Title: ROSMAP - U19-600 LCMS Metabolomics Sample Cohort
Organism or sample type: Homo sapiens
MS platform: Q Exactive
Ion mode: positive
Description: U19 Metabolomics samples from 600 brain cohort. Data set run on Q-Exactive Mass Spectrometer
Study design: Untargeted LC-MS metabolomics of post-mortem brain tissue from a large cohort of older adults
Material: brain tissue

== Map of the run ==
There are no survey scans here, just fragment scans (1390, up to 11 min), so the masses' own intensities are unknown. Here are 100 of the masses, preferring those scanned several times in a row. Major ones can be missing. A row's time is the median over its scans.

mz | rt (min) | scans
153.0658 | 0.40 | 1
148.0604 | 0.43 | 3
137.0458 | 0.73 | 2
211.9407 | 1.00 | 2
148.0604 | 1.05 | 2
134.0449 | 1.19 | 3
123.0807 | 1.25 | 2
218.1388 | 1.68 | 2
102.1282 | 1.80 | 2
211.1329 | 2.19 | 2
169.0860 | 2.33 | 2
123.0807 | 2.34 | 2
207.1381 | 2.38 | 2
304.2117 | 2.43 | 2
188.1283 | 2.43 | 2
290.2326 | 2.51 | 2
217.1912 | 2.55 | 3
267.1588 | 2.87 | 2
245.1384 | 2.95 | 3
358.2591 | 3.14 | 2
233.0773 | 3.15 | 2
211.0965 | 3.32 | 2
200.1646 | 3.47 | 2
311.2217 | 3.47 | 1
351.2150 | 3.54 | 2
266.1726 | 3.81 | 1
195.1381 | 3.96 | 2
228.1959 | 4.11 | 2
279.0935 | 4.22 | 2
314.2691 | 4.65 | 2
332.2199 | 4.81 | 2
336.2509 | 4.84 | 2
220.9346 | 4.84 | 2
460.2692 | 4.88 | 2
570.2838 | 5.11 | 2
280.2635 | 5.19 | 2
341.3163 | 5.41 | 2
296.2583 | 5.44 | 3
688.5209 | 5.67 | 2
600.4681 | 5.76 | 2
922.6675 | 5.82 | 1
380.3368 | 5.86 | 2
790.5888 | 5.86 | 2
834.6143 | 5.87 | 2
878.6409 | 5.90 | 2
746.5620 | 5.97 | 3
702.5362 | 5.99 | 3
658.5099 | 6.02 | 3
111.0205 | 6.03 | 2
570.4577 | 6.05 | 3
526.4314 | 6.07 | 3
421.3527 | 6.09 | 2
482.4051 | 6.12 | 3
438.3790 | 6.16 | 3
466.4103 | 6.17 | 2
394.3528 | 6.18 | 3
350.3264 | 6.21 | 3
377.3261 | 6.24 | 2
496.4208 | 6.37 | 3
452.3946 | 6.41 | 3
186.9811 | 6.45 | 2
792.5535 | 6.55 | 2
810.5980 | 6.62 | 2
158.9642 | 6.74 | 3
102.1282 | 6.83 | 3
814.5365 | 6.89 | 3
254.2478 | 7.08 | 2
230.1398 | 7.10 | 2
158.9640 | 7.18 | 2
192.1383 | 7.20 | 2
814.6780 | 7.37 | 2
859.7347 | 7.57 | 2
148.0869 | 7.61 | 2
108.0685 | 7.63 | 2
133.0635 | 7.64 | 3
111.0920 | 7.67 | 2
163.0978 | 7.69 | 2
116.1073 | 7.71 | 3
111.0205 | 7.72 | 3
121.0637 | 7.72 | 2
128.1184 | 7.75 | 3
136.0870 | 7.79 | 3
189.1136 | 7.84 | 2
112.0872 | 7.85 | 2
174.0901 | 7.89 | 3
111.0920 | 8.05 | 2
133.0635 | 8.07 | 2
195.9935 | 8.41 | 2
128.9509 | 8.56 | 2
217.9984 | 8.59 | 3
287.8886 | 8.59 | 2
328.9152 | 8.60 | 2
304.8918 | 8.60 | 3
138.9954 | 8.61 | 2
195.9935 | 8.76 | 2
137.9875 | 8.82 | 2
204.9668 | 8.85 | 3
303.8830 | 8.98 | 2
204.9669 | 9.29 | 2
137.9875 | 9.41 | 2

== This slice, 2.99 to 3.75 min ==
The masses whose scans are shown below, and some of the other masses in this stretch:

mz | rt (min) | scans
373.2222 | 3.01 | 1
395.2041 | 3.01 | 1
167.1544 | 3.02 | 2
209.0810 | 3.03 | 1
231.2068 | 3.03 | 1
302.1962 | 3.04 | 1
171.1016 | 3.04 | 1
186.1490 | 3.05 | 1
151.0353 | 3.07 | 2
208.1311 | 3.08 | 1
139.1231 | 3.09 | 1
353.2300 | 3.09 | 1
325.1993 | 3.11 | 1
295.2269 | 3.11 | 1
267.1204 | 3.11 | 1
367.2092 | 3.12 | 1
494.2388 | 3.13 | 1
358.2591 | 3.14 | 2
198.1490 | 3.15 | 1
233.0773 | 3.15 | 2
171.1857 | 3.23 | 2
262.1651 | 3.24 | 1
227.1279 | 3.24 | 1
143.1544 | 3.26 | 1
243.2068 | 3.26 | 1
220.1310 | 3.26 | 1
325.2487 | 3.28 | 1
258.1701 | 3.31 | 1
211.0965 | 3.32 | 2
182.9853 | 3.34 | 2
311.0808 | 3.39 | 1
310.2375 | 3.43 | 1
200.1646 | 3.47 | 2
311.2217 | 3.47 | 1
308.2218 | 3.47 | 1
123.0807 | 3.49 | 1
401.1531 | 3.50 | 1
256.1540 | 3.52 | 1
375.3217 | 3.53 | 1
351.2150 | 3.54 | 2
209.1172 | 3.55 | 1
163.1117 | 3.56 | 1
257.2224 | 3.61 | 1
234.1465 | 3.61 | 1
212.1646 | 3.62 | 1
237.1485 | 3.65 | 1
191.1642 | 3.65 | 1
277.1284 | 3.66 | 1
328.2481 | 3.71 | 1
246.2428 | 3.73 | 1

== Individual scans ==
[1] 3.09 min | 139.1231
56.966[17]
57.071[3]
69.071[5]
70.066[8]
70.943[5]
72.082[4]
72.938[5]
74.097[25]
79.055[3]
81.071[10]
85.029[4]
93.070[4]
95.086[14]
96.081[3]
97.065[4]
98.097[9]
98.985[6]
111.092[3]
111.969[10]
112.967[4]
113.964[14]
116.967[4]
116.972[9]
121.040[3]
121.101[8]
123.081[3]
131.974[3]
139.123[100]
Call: Ion formula probably C8H15N2+. The call may need more than this one scan.

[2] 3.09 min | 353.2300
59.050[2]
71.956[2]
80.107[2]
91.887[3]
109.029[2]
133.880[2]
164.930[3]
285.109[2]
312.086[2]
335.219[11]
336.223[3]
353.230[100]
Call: Ion formula probably C18H34NaO5+. A better scan would help confirm this.

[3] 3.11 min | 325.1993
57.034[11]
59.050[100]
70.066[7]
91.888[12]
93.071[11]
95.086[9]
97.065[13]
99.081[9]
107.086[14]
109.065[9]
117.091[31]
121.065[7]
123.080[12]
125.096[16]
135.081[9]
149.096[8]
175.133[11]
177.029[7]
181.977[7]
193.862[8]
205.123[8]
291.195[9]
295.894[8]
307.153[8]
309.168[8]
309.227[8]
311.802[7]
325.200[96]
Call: Ion formula probably C16H30NaO5+. This ion alone may not settle the call. Confidence 0.57.
Assigned peaks:
  57.034 C3H5O+
  59.050 C3H7O+
  93.071 C7H9+
  95.086 C7H11+
  97.065 C6H9O+
  99.081 C6H11O+
  107.086 C8H11+
  109.065 C7H9O+
  117.091 C6H13O2+
  121.065 C8H9O+
  123.080 C8H11O+
  125.096 C8H13O+
  135.081 C9H11O+
  149.096 C10H13O+
  175.133 C9H19O3+ (C7H11NaO2 lost)
  205.123 C13H17O2+
  309.168 C15H26NaO5+ (CH4 lost)
  325.200 C16H30NaO5+ (precursor)

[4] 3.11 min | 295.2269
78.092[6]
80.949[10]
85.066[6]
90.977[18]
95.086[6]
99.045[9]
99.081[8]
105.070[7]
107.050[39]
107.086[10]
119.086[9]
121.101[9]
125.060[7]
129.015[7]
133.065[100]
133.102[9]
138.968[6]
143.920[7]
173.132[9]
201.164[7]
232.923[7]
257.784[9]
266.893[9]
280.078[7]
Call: C18H31O3+; most likely C18H30O3 as [M+H]+. No structure assigned. Confidence 0.84.
Assigned peaks:
  85.066 C5H9O+
  95.086 C7H11+
  99.045 C5H7O2+ (C13H24O lost)
  99.081 C6H11O+ (C12H20O2 lost)
  105.070 C8H9+ (C10H22O3 lost)
  107.050 C7H7O+ (C11H24O2 lost)
  107.086 C8H11+ (C10H20O3 lost)
  119.086 C9H11+ (C9H20O3 lost)
  121.101 C9H13+ (C9H18O3 lost)
  125.060 C7H9O2+ (C11H22O lost)
  133.065 C9H9O+
  133.102 C10H13+ (C8H18O3 lost)
  201.164 C15H21+

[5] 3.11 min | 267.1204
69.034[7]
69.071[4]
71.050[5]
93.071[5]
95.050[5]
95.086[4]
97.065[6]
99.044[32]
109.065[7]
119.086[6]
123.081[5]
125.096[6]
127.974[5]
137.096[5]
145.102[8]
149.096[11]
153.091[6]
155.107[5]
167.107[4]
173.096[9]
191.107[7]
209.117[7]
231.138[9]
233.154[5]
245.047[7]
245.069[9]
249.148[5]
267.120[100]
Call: Ion formula probably C12H20NaO5+. Confidence 0.56.
Assigned peaks:
  69.034 C4H5O+ (C8H15NaO4 lost)
  69.071 C5H9+ (C7H11NaO5 lost)
  71.050 C4H7O+ (C8H13NaO4 lost)
  93.071 C7H9+ (C5H11NaO5 lost)
  95.050 C6H7O+ (C6H13NaO4 lost)
  95.086 C7H11+ (C5H9NaO5 lost)
  97.065 C6H9O+ (C6H11NaO4 lost)
  99.044 C5H7O2+ (C7H13NaO3 lost)
  109.065 C7H9O+ (C5H11NaO4 lost)
  119.086 C9H11+
  123.081 C8H11O+ (C4H9NaO4 lost)
  125.096 C8H13O+ (C4H7NaO4 lost)
  137.096 C9H13O+ (C3H7NaO4 lost)
  145.102 C11H13+
  149.096 C10H13O+
  153.091 C9H13O2+ (C3H7NaO3 lost)
  155.107 C9H15O2+ (C3H5NaO3 lost)
  167.107 C10H15O2+ (C2H5NaO3 lost)
  173.096 C12H13O+
  191.107 C12H15O2+
  209.117 C12H17O3+
  267.120 C12H20NaO5+ (precursor)

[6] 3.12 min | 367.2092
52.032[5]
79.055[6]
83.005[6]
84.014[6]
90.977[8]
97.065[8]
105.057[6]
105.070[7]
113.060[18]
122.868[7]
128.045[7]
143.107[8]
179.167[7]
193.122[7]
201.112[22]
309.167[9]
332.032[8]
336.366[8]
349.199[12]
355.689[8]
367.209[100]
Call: Ion formula probably C18H32NaO6+. A better scan would help confirm this. Confidence 0.73.
Assigned peaks:
  79.055 C6H7+
  97.065 C6H9O+
  105.070 C8H9+
  113.060 C6H9O2+
  143.107 C8H15O2+
  201.112 C10H17O4+ (C8H15NaO2 lost)
  309.167 C15H26NaO5+ (C3H6O lost)
  349.199 C18H30NaO5+ (H2O lost)
  367.209 C18H32NaO6+ (precursor)

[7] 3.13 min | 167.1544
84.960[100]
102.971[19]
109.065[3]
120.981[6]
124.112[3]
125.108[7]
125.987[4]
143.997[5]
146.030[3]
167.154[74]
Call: Ion formula probably C10H19N2+. The call may need more than this one scan. Some main peaks are unassigned, so the spectrum may be mixed.

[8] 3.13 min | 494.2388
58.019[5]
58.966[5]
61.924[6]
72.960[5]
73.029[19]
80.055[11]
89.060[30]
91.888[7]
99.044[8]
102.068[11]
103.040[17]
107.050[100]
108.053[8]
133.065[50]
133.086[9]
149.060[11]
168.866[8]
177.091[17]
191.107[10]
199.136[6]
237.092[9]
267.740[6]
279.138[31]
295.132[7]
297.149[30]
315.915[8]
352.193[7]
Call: [M+NH4]+ of C25H32O9; probably O=C(CCc1ccc(O)cc1)CC(CCc1ccc(O)cc1)OC1OC(CO)C(O)C(O)C1O or a near isomer. Confidence 0.70. Likely class: Diarylheptanoids.
Assigned peaks:
  73.029 C3H5O2+
  89.060 C4H9O2+
  99.044 C5H7O2+
  103.040 C4H7O3+
  107.050 C7H7O+
  133.065 C9H9O+
  133.086 C6H13O3+
  149.060 C9H9O2+
  177.091 C11H13O2+
  191.107 C12H15O2+
  237.092 C16H13O2+
  297.149 C19H21O3+ (C6H15NO6 lost)
Chance of each structure for C25H32O9 [M+NH4]+:
  O=C(CCc1ccc(O)cc1)CC(CCc1ccc(O)cc1)OC1OC(CO)C(O)C(O)C1O, p=0.35
  O=C(CCc1ccc(O)cc1)CC(CCc1ccc(O)cc1)C1(O)OC(CO)C(O)C(O)C1O, p=0.05
  O=C(CCc1ccc(O)cc1)CC(CCc1ccc(O)cc1)OCC1OC(O)C(O)C(O)C1O, p=0.04
  something else, p=0.56

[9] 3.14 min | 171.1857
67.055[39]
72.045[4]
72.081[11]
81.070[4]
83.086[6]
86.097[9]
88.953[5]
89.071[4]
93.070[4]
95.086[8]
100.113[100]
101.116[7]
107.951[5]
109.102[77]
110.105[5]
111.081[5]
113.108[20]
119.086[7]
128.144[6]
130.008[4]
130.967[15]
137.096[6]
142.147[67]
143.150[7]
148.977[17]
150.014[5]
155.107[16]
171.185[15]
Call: C10H23N2+; most likely C10H22N2 as [M+H]+. No structure assigned. Confidence 0.84.
Assigned peaks:
  67.055 C5H7+
  72.081 C4H10N+ (C6H13N lost)
  83.086 C6H11+ (C4H12N2 lost)
  86.097 C5H12N+ (C5H11N lost)
  100.113 C6H14N+ (C4H9N lost)
  113.108 C6H13N2+ (C4H10 lost)
  128.144 C8H18N+ (C2H5N lost)
  171.185 C10H23N2+ (precursor)

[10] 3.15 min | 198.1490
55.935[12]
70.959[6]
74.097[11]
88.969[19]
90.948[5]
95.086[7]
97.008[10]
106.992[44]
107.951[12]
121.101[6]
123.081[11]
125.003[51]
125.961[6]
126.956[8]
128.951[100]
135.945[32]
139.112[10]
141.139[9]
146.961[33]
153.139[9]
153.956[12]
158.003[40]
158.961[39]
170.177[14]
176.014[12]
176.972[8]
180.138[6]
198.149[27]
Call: Ion formula probably C11H20NO2+. A better scan would help confirm this. Some main peaks are unassigned, so the spectrum may be mixed.

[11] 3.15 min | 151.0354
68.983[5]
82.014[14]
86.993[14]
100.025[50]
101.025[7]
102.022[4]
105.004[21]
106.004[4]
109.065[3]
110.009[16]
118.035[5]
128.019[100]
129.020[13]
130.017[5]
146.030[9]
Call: Reads as magnesium adduct ion (MgC5H7N2O2+). Confidence 0.79.

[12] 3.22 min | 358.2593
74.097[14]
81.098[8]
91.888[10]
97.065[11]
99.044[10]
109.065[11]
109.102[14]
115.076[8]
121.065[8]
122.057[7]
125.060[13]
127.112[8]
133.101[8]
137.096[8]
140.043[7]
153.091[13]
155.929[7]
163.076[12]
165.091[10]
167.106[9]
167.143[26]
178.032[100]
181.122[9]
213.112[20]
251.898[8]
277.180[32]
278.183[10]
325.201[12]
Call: Ion formula probably C19H36NO5+. A better scan would help confirm this. Confidence 0.88.
Assigned peaks:
  74.097 C4H12N+
  97.065 C6H9O+
  99.044 C5H7O2+
  109.065 C7H9O+
  109.102 C8H13+
  115.076 C6H11O2+
  121.065 C8H9O+
  125.060 C7H9O2+
  127.112 C8H15O+
  133.101 C10H13+
  137.096 C9H13O+
  153.091 C9H13O2+
  163.076 C10H11O2+
  165.091 C10H13O2+
  167.106 C10H15O2+ (C9H21NO3 lost)
  167.143 C11H19O+ (C8H17NO4 lost)
  181.122 C11H17O2+ (C8H19NO3 lost)
  213.112 C11H17O4+ (C8H19NO lost)
  277.180 C17H25O3+

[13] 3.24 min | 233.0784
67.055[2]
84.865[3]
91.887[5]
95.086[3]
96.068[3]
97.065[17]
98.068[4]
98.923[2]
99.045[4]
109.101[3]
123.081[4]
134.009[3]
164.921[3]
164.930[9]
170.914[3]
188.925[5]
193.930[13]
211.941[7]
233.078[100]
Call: Composition C11H14NaO4+; not identified further. A better scan would help confirm this.

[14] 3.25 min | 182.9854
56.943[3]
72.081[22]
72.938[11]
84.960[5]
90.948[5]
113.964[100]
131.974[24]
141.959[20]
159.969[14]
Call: Reads as inorganic or metal-containing ion. Confidence 0.80.

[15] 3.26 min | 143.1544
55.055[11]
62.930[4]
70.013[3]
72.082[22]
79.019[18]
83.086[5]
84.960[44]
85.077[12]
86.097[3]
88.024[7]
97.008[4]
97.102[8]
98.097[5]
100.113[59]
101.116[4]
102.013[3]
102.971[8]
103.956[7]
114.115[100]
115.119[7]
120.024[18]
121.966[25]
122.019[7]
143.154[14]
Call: C8H19N2+; most likely C8H18N2 as [M+H]+. No structure assigned. Confidence 0.73.
Assigned peaks:
  55.055 C4H7+ (C4H12N2 lost)
  72.082 C4H10N+ (C4H9N lost)
  83.086 C6H11+ (C2H8N2 lost)
  85.077 C4H9N2+ (C4H10 lost)
  97.102 C7H13+ (CH6N2 lost)
  98.097 C6H12N+ (C2H7N lost)
  100.113 C6H14N+ (C2H5N lost)
  143.154 C8H19N2+ (precursor)

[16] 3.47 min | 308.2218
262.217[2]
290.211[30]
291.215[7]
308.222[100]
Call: C18H30NO3+; most likely C18H29NO3 as [M+H]+. No structure assigned. Confidence 0.98.
Assigned peaks:
  262.217 C17H28NO+ (CH2O2 lost)
  290.211 C18H28NO2+ (H2O lost)
  308.222 C18H30NO3+ (precursor)
Chance of each structure for C18H29NO3 [M+H]+:
  1-hydroxy-12-(5-hydroxy-6-methylpyridin-2-yl)dodecan-6-one, Cc1nc(CCCCCCC(=O)CCCCCO)ccc1O, p=0.06
  12-(4-hydroxyanilino)dodecanoic acid, O=C(O)CCCCCCCCCCCNc1ccc(O)cc1, p=0.04
  O=C(O)CC1(CN2CC3(CCCCC3)CC2=O)CCCCC1, p=0.03
  something else, p=0.87

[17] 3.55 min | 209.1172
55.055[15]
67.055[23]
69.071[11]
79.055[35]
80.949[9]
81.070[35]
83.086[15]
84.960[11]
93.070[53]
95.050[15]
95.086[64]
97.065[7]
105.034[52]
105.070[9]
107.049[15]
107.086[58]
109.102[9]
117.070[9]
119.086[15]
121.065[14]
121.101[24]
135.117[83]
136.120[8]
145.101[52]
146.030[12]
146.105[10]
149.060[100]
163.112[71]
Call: C12H17O3+; most likely C12H16O3 as [M+H]+. No structure assigned. Confidence 0.98.
Assigned peaks:
  55.055 C4H7+ (C8H10O3 lost)
  67.055 C5H7+ (C7H10O3 lost)
  69.071 C5H9+ (C7H8O3 lost)
  79.055 C6H7+ (C6H10O3 lost)
  81.070 C6H9+ (C6H8O3 lost)
  83.086 C6H11+ (C6H6O3 lost)
  93.070 C7H9+ (C5H8O3 lost)
  95.050 C6H7O+ (C6H10O2 lost)
  95.086 C7H11+ (C5H6O3 lost)
  97.065 C6H9O+ (C6H8O2 lost)
  105.034 C7H5O+ (C5H12O2 lost)
  105.070 C8H9+ (C4H8O3 lost)
  107.049 C7H7O+ (C5H10O2 lost)
  107.086 C8H11+ (C4H6O3 lost)
  109.102 C8H13+ (C4H4O3 lost)
  117.070 C9H9+ (C3H8O3 lost)
  119.086 C9H11+ (C3H6O3 lost)
  121.065 C8H9O+ (C4H8O2 lost)
  121.101 C9H13+ (C3H4O3 lost)
  135.117 C10H15+ (C2H2O3 lost)
  145.101 C11H13+ (CH2O2 + H2O lost)
  149.060 C9H9O2+ (C3H8O lost)
  163.112 C11H15O+ (CH2O2 lost)

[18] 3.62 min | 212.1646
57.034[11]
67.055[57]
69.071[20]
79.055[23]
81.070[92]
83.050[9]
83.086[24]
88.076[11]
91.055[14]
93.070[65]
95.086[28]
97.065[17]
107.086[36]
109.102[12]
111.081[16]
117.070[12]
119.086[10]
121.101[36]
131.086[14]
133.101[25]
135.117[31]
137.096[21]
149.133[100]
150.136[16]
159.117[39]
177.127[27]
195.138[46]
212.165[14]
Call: Composition C12H22NO2+; not identified further. Confidence 1.00.
Assigned peaks:
  57.034 C3H5O+ (C9H17NO lost)
  67.055 C5H7+ (C7H15NO2 lost)
  69.071 C5H9+ (C7H13NO2 lost)
  79.055 C6H7+ (C6H15NO2 lost)
  81.070 C6H9+ (C6H13NO2 lost)
  83.050 C5H7O+ (C7H15NO lost)
  83.086 C6H11+ (C6H11NO2 lost)
  91.055 C7H7+
  93.070 C7H9+ (C5H13NO2 lost)
  95.086 C7H11+ (C5H11NO2 lost)
  97.065 C6H9O+ (C6H13NO lost)
  107.086 C8H11+ (C4H11NO2 lost)
  109.102 C8H13+ (C4H9NO2 lost)
  111.081 C7H11O+ (C5H11NO lost)
  117.070 C9H9+
  119.086 C9H11+
  121.101 C9H13+ (C3H9NO2 lost)
  131.086 C10H11+
  133.101 C10H13+
  135.117 C10H15+ (C2H7NO2 lost)
  137.096 C9H13O+ (C3H9NO lost)
  149.133 C11H17+ (CH5NO2 lost)
  159.117 C12H15+ (2 H2O + NH3 lost)
  177.127 C12H17O+ (H2O + NH3 lost)
  195.138 C12H19O2+ (NH3 lost)
  212.165 C12H22NO2+ (precursor)

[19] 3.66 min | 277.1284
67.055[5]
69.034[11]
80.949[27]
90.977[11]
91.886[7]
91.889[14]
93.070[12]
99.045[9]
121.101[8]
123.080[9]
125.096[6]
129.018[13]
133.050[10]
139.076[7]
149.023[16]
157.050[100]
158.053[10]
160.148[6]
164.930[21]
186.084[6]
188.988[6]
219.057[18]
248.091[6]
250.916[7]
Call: [M+H]+ of C12H20O7: Triethyl citrate, CCOC(=O)CC(O)(CC(=O)OCC)C(=O)OCC. Confidence 0.92. Likely class: Carboxylic acids and derivatives.
Assigned peaks:
  67.055 C5H7+
  69.034 C4H5O+
  93.070 C7H9+ (C5H12O7 lost)
  99.045 C5H7O2+ (C7H14O5 lost)
  121.101 C9H13+ (C3H8O7 lost)
  123.080 C8H11O+ (C4H10O6 lost)
  125.096 C8H13O+ (C4H8O6 lost)
  129.018 C5H5O4+ (C7H16O3 lost)
  133.050 C5H9O4+ (C7H12O3 lost)
  139.076 C8H11O2+ (C4H10O5 lost)
  149.023 C8H5O3+
  157.050 C7H9O4+ (C5H12O3 lost)
Chance of each structure for C12H20O7 [M+H]+:
  Triethyl citrate, CCOC(=O)CC(O)(CC(=O)OCC)C(=O)OCC, p=0.92
  something else, p=0.08

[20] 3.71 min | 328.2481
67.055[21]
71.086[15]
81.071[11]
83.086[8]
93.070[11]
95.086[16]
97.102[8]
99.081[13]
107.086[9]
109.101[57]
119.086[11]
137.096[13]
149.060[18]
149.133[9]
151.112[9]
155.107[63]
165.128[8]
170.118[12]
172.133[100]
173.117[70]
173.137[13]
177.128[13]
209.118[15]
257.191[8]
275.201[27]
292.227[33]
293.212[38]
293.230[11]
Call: Composition C18H34NO4+; not identified further. Confidence 1.00.
Assigned peaks:
  67.055 C5H7+
  71.086 C5H11+
  81.071 C6H9+
  83.086 C6H11+
  93.070 C7H9+
  95.086 C7H11+
  97.102 C7H13+
  99.081 C6H11O+
  107.086 C8H11+
  109.101 C8H13+
  119.086 C9H11+
  137.096 C9H13O+ (C9H21NO3 lost)
  149.060 C9H9O2+
  149.133 C11H17+ (C7H17NO4 lost)
  151.112 C10H15O+ (C8H19NO3 lost)
  155.107 C9H15O2+ (C9H19NO2 lost)
  165.128 C11H17O+ (C7H17NO3 lost)
  170.118 C9H16NO2+ (C9H18O2 lost)
  172.133 C9H18NO2+ (C9H16O2 lost)
  173.117 C9H17O3+ (C9H17NO lost)
  177.128 C12H17O+
  257.191 C18H25O+
  275.201 C18H27O2+ (2 H2O + NH3 lost)
  292.227 C18H30NO2+ (2 H2O lost)
  293.212 C18H29O3+ (H2O + NH3 lost)

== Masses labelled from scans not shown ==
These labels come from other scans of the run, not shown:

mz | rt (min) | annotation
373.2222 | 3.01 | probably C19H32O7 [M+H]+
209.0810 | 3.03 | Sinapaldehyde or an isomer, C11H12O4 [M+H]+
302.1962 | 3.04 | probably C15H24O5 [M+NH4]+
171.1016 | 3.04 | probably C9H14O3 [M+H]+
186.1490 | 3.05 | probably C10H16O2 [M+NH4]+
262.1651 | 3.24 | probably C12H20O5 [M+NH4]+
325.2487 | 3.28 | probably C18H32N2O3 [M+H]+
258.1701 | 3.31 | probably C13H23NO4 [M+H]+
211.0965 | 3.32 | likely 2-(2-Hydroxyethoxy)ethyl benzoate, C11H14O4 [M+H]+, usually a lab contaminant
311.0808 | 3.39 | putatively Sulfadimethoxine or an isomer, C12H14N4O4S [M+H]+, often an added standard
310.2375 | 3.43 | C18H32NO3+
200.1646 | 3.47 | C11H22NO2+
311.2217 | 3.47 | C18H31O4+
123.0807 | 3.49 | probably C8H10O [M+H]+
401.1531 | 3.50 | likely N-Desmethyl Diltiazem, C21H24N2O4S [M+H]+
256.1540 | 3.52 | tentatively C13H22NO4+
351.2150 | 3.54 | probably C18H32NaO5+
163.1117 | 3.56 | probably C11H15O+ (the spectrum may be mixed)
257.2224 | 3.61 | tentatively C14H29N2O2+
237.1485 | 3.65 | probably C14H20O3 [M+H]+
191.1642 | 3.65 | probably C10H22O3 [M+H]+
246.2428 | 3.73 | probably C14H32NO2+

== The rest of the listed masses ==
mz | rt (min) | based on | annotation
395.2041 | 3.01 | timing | probably [M+Na]+ of the molecule that gives 373.2222 (C19H32O7)
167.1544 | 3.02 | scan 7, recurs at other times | tentatively C10H19N2+ (the spectrum may be mixed) (perhaps background, or a peak's tail)
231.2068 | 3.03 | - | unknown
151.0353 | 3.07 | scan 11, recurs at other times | probably a magnesium adduct ion (perhaps background, or a peak's tail)
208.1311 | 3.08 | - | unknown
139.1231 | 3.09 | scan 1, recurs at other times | tentatively C8H15N2+ (perhaps background, or a peak's tail)
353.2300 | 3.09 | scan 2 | tentatively C18H34NaO5+
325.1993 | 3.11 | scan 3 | tentatively C16H30NaO5+
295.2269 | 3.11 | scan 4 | probably C18H30O3 [M+H]+
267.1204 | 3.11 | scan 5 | tentatively C12H20NaO5+
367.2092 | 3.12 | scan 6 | tentatively C18H32NaO6+
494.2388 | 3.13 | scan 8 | likely O=C(CCc1ccc(O)cc1)CC(CCc1ccc(O)cc1)OC1OC(CO)C(O)C(O)C1O or an isomer, C25H32O9 [M+NH4]+
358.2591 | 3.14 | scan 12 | tentatively C19H36NO5+
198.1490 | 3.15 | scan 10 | tentatively C11H20NO2+ (the spectrum may be mixed)
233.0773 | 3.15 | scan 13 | probably C11H14NaO4+
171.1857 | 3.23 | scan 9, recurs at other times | probably C10H22N2 [M+H]+ (perhaps background, or a peak's tail)
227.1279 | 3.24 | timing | probably [M+H-H2O]+ of the molecule that gives 262.1651 (C12H20O5)
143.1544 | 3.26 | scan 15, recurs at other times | probably C8H18N2 [M+H]+ (perhaps background, or a peak's tail)
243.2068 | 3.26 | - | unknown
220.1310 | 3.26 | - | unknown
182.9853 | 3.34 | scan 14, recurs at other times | probably an inorganic or metal-containing ion (perhaps background, or a peak's tail)
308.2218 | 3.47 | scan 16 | probably C18H29NO3 [M+H]+
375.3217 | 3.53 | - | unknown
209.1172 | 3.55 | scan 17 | probably C12H16O3 [M+H]+
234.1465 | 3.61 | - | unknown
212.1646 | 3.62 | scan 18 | C12H22NO2+
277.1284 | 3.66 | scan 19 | Triethyl citrate, C12H20O7 [M+H]+, usually a lab contaminant
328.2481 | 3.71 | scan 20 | C18H34NO4+

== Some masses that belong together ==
- At 3.01 min, 2 masses probably come from one molecule, C19H32O7: 373.2222 [M+H]+ and 395.2041 [M+Na]+.
- At 3.24 min, 2 masses probably come from one molecule, C12H20O5: 262.1651 [M+NH4]+ and 227.1279 [M+H-H2O]+.